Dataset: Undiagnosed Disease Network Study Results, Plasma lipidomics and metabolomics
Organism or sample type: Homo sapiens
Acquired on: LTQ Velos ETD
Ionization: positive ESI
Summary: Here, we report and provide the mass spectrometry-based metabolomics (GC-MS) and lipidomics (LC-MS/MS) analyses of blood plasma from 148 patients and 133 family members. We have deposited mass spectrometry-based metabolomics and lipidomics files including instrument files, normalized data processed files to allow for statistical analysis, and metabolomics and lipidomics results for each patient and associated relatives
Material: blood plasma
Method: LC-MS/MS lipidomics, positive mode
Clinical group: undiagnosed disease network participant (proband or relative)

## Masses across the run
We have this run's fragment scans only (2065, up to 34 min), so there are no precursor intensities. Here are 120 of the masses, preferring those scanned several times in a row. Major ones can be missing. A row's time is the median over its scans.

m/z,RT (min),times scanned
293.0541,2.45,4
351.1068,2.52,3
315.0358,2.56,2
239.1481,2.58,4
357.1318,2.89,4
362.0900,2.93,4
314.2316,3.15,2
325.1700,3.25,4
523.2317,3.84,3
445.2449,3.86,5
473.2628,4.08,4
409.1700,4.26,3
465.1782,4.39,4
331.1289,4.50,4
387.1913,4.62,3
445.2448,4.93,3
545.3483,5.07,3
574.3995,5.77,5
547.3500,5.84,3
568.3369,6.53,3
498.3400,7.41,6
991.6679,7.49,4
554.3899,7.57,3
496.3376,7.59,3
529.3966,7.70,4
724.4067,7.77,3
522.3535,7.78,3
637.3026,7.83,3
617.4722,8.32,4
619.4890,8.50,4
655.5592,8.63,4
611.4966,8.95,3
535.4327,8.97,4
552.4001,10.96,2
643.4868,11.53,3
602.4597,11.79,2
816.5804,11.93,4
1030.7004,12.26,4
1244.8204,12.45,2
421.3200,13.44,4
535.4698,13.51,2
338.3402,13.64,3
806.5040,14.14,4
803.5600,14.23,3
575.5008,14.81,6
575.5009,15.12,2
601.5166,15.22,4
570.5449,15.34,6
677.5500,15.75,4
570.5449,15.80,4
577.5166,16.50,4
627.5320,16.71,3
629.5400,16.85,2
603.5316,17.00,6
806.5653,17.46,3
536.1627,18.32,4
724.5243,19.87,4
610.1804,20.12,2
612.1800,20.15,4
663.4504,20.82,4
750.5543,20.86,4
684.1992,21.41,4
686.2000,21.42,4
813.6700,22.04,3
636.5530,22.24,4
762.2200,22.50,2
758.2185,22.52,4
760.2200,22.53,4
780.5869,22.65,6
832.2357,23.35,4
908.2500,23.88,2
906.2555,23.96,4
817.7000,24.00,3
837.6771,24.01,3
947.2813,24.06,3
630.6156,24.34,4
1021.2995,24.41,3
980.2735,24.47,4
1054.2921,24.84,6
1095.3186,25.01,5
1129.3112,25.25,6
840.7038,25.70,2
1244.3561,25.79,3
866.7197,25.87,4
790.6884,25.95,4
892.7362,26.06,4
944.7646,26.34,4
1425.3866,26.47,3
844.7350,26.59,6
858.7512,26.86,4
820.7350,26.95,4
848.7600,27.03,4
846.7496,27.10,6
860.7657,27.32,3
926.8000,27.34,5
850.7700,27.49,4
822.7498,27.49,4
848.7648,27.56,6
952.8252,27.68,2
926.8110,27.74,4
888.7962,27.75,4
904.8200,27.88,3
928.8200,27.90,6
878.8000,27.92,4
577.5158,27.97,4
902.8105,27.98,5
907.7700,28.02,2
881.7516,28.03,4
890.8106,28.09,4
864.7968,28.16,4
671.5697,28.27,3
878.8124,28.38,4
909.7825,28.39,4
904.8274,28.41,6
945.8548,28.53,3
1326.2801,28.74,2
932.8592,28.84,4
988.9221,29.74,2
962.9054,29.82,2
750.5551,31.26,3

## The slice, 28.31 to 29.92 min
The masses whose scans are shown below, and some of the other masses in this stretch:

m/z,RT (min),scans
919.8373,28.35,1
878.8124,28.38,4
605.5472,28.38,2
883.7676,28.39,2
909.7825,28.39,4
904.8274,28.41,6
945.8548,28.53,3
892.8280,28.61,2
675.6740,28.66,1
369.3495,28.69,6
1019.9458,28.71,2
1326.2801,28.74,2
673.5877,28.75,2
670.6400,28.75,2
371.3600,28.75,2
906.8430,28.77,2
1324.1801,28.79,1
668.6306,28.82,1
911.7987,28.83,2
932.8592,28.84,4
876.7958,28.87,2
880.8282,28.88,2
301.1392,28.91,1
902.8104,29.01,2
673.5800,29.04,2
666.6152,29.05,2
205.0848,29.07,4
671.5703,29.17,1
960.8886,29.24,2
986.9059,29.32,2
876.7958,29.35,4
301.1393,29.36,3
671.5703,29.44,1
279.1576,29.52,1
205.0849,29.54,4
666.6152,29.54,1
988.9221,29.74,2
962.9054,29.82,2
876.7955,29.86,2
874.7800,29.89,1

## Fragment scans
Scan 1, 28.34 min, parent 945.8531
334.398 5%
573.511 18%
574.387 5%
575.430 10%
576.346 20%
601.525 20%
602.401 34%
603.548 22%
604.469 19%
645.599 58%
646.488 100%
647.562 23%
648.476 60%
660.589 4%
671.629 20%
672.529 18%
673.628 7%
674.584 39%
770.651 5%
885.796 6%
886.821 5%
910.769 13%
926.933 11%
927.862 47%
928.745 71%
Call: Tentative composition C59H113N2O6+. Another ion of the same compound would help confirm this. Much of the strong signal is not assigned to this ion.

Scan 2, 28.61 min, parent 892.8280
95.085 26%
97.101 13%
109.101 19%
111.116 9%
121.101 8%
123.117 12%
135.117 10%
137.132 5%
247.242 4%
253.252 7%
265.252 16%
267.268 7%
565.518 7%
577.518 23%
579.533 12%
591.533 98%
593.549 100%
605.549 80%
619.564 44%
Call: triacylglycerol; TG 53:1; C56H106O6; [M+NH4]+.
Assigned peaks: 619.564 C40H75O4+ | 605.549 C39H73O4+ | 593.549 C38H73O4+ | 591.533 C38H71O4+ | 579.533 C37H71O4+ | 577.518 C37H69O4+ | 565.518 C36H69O4+ | 267.268 C18H35O+ | 265.252 C18H33O+ | 253.252 C17H33O+ | 247.242 C18H31+ | 137.132 C10H17+ | 135.117 C10H15+ | 123.117 C9H15+ | 121.101 C9H13+ | 111.116 C8H15+ | 109.101 C8H13+ | 97.101 C7H13+ | 95.085 C7H11+

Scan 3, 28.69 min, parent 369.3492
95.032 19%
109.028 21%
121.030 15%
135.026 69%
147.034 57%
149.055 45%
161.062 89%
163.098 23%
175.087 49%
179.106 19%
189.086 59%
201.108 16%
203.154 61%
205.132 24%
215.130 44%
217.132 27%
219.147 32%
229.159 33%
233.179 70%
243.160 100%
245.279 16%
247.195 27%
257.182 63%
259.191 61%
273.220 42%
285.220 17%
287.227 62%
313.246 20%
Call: Composition C27H45+; not identified further. A better scan would help confirm this. Much of the strong signal is not assigned to this ion.

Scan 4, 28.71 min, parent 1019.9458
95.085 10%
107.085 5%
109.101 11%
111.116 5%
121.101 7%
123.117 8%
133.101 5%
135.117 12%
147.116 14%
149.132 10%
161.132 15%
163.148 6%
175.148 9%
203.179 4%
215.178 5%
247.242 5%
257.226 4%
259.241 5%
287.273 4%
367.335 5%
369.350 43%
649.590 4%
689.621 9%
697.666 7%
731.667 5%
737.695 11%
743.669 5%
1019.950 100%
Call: Ion C72H123O2+, likely [M+H]+ of C72H122O2; structure open. A better scan would help confirm this.
Assigned peaks: 1019.950 precursor | 743.669 C52H87O2+ | 737.695 C54H89+ | 731.667 C51H87O2+ | 697.666 C51H85+ | 689.621 C48H81O2+ | 649.590 C45H77O2+ | 369.350 C27H45+ | 367.335 C27H43+ | 287.273 C21H35+ | 259.241 C19H31+ | 257.226 C19H29+ | 247.242 C18H31+ | 215.178 C16H23+ | 203.179 C15H23+ | 175.148 C13H19+ | 163.148 C12H19+ | 161.132 C12H17+ | 149.132 C11H17+ | 147.116 C11H15+ | 135.117 C10H15+ | 133.101 C10H13+ | 123.117 C9H15+ | 121.101 C9H13+ | 111.116 C8H15+ | 109.101 C8H13+ | 107.085 C8H11+ | 95.085 C7H11+
Candidates for C72H122O2 [M+H]+, with the chance of each: CC(C)CCCC(C)C1CCC2C3CC=C4CC(CCCCCCCCC=CCCCCCCCC(=O)OC5CCC6(C)C(=CCC7C6CCC6(C)C(C(C)CCCC(C)C)CCC76)C5)CCC4(C)C3CCC12C: 25% | something else: 75%

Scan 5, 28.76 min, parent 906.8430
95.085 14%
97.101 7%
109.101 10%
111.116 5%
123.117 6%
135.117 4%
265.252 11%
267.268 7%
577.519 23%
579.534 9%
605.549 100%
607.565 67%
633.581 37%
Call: Level 3: TG 54:1 | C57H108O6 | [M+NH4]+.
Assigned peaks: 633.581 C41H77O4+ | 607.565 C39H75O4+ | 605.549 C39H73O4+ | 579.534 C37H71O4+ | 577.519 C37H69O4+ | 267.268 C18H35O+ | 265.252 C18H33O+ | 135.117 C10H15+ | 123.117 C9H15+ | 111.116 C8H15+ | 109.101 C8H13+ | 97.101 C7H13+ | 95.085 C7H11+

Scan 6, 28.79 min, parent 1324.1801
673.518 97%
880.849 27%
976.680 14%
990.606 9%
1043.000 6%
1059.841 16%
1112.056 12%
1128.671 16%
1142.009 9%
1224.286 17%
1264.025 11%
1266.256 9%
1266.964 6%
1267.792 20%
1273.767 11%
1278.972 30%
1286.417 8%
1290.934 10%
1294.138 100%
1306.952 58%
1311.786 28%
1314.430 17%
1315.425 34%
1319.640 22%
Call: Composition C90H156NaO4+; not identified further. Another ion of the same compound would help confirm this.

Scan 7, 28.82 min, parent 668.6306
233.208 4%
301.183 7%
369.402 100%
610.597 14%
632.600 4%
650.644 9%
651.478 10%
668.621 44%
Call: Composition C45H82NO2+; not identified further. A better scan would help confirm this. Much of the strong signal is not assigned to this ion.

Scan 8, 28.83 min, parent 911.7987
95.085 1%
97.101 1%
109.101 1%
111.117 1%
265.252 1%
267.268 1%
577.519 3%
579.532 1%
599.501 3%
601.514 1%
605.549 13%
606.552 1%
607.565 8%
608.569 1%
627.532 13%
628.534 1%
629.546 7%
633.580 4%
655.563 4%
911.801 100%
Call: Comes out with scan 5, and the two masses fit one molecule, C57H108O6, as [M+NH4]+ there and [M+Na]+ here. The ion is then C57H108NaO6+.
Assigned peaks: 911.801 precursor | 655.563 C41H76NaO4+ | 627.532 C39H72NaO4+ | 607.565 C39H75O4+ | 605.549 C39H73O4+ | 601.514 C37H70NaO4+ | 599.501 C37H68NaO4+ | 577.519 C37H69O4+ | 267.268 C18H35O+ | 265.252 C18H33O+ | 111.117 C8H15+ | 109.101 C8H13+ | 97.101 C7H13+ | 95.085 C7H11+

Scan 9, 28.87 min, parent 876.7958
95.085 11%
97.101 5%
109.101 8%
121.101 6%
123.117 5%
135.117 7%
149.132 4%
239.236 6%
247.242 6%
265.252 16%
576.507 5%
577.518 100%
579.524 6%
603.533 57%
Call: Lipid: TG 52:2 (C55H102O6, [M+NH4]+). Sum composition; the individual chains are not resolved.
Assigned peaks: 603.533 C39H71O4+ | 577.518 C37H69O4+ | 265.252 C18H33O+ | 247.242 C18H31+ | 239.236 C16H31O+ | 149.132 C11H17+ | 135.117 C10H15+ | 123.117 C9H15+ | 121.101 C9H13+ | 109.101 C8H13+ | 97.101 C7H13+ | 95.085 C7H11+

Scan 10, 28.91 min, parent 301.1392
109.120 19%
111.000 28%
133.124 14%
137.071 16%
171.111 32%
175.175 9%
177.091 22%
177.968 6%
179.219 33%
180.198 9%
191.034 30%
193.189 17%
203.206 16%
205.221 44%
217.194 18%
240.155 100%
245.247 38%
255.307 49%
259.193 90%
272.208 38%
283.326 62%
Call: Tentative composition C16H22NaO4+. A better scan would help confirm this.

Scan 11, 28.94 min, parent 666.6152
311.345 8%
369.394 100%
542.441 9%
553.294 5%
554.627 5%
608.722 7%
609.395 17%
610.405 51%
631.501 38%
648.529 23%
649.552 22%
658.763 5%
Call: Composition C45H80NO2+; not identified further. A better scan would help confirm this. Much of the strong signal is not assigned to this ion.

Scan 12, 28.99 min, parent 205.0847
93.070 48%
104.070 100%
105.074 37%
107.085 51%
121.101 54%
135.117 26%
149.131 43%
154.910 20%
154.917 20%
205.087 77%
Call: Composition C12H13O3+; not identified further. A better scan would help confirm this.

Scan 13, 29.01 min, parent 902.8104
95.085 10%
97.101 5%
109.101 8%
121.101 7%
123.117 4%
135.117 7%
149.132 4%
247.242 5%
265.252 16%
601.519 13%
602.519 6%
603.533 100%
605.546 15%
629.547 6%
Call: [M+NH4]+ of TG 54:3, C57H104O6 (rule-based lipid annotation). Sum composition; the individual chains are not resolved.
Assigned peaks: 629.547 C41H73O4+ | 605.546 C39H73O4+ | 603.533 C39H71O4+ | 601.519 C39H69O4+ | 265.252 C18H33O+ | 247.242 C18H31+ | 149.132 C11H17+ | 135.117 C10H15+ | 123.117 C9H15+ | 121.101 C9H13+ | 109.101 C8H13+ | 97.101 C7H13+ | 95.085 C7H11+

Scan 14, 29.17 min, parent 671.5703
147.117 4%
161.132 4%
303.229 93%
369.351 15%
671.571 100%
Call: Tentatively the lipid CE 18:2 (C45H76O2, [M+Na]+).
Assigned peaks: 671.571 precursor | 369.351 C27H45+ | 303.229 C18H32NaO2+ | 161.132 C12H17+ | 147.117 C11H15+

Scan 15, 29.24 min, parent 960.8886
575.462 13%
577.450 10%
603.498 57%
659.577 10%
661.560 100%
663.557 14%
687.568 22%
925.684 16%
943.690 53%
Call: Tentative composition C61H118NO6+. Much of the strong signal is not assigned to this ion.

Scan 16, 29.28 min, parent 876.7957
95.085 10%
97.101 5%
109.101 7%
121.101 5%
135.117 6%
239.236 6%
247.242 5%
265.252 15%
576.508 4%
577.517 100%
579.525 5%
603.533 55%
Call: triacylglycerol; TG 52:2; C55H102O6; [M+NH4]+.
Assigned peaks: 603.533 C39H71O4+ | 577.517 C37H69O4+ | 265.252 C18H33O+ | 247.242 C18H31+ | 239.236 C16H31O+ | 135.117 C10H15+ | 121.101 C9H13+ | 109.101 C8H13+ | 97.101 C7H13+ | 95.085 C7H11+

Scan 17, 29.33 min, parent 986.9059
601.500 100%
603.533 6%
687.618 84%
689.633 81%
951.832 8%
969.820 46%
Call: Composition C63H120NO6+; not identified further. A better scan would help confirm this.

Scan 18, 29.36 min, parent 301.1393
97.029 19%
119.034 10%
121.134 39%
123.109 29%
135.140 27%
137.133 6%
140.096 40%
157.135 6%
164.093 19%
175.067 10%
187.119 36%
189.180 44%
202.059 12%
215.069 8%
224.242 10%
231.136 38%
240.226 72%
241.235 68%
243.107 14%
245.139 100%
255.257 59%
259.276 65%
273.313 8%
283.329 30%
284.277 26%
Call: Tentative composition C16H22NaO4+. A better scan would help confirm this.

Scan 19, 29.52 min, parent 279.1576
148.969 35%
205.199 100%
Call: Tentative composition C16H23O4+. Much of the strong signal is not assigned to this ion.

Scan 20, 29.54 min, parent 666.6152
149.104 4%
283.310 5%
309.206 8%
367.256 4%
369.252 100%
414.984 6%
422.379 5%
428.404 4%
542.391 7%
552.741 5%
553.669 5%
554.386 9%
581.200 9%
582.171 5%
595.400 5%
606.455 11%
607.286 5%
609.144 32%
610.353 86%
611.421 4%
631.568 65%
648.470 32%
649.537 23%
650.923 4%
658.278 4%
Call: Tentative composition C45H80NO2+. A better scan would help confirm this. Much of the strong signal is not assigned to this ion.

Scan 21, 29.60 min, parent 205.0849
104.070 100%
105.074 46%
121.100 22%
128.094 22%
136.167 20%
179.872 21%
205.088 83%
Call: No formula scored well. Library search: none.

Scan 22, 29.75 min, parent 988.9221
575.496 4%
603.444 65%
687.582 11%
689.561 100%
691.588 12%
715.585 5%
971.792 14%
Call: Tentative composition C63H122NO6+. Much of the strong signal is not assigned to this ion.

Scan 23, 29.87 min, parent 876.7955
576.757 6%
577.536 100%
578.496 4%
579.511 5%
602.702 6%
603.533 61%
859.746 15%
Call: Composition C55H106NO6+; not identified further. A better scan would help confirm this.

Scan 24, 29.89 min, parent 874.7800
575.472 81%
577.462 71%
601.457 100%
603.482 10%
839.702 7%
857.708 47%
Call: Tentative composition C55H104NO6+. A better scan would help confirm this. Much of the strong signal is not assigned to this ion.

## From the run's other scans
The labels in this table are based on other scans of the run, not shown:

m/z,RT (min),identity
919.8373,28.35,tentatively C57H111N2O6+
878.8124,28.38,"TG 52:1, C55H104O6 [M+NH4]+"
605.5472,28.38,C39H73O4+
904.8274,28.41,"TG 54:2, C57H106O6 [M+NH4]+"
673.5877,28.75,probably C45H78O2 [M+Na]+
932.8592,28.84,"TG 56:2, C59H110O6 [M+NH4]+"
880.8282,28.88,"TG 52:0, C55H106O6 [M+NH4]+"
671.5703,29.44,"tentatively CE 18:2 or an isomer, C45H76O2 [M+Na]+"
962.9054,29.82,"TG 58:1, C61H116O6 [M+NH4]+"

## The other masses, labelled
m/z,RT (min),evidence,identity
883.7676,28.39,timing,probably [M+Na]+ of the molecule that gives 878.8124 (TG 52:1)
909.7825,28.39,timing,probably [M+Na]+ of the molecule that gives 904.8274 (TG 54:2)
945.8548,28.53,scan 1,tentatively C59H113N2O6+ (the spectrum may be mixed)
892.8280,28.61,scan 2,"TG 53:1, C56H106O6 [M+NH4]+"
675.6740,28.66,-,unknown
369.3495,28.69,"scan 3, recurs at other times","probably C27H45+ (the spectrum may be mixed) (perhaps background, or a peak's tail)"
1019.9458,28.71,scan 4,probably C72H122O2 [M+H]+
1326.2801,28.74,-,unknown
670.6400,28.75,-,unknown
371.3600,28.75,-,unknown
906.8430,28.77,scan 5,"TG 54:1, C57H108O6 [M+NH4]+"
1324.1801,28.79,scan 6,probably C90H156NaO4+
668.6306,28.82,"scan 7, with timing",probably [M+NH4]+ of the molecule that gives 673.5877 (C45H78O2)
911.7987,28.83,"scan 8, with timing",probably [M+Na]+ of the molecule that gives 906.8430 (TG 54:1)
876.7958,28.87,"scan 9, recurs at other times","TG 52:2, C55H102O6 [M+NH4]+ (perhaps background, or a peak's tail)"
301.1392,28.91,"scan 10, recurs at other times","tentatively C16H22NaO4+ (perhaps background, or a peak's tail)"
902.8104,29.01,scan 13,"TG 54:3, C57H104O6 [M+NH4]+"
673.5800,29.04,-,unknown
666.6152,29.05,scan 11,probably C45H80NO2+ (the spectrum may be mixed)
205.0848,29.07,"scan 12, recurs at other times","probably C12H13O3+ (perhaps background, or a peak's tail)"
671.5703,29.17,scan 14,"tentatively CE 18:2, C45H76O2 [M+Na]+"
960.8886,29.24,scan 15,tentatively C61H118NO6+ (the spectrum may be mixed)
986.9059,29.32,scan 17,probably C63H120NO6+
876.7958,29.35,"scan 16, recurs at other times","TG 52:2, C55H102O6 [M+NH4]+ (perhaps background, or a peak's tail)"
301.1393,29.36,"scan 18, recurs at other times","tentatively C16H22NaO4+ (perhaps background, or a peak's tail)"
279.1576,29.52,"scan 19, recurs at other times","tentatively C16H23O4+ (the spectrum may be mixed) (perhaps background, or a peak's tail)"
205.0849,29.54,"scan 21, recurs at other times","unknown (perhaps background, or a peak's tail)"
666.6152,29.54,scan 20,tentatively C45H80NO2+ (the spectrum may be mixed)
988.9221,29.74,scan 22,tentatively C63H122NO6+ (the spectrum may be mixed)
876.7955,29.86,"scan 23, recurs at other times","probably C55H106NO6+ (perhaps background, or a peak's tail)"
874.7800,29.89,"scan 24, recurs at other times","tentatively C55H104NO6+ (the spectrum may be mixed) (perhaps background, or a peak's tail)"

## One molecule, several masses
- At 28.38 min, 2 masses probably come from one molecule, TG 52:1 (C55H104O6): 878.8124 [M+NH4]+ and 883.7676 [M+Na]+.
- At 28.41 min, 2 masses probably come from one molecule, TG 54:2 (C57H106O6): 904.8274 [M+NH4]+ and 909.7825 [M+Na]+.
- At 28.75 min, 2 masses probably come from one molecule, C45H78O2: 673.5877 [M+Na]+ and 668.6306 [M+NH4]+.
- At 28.77 min, 2 masses probably come from one molecule, TG 54:1 (C57H108O6): 906.8430 [M+NH4]+ and 911.7987 [M+Na]+.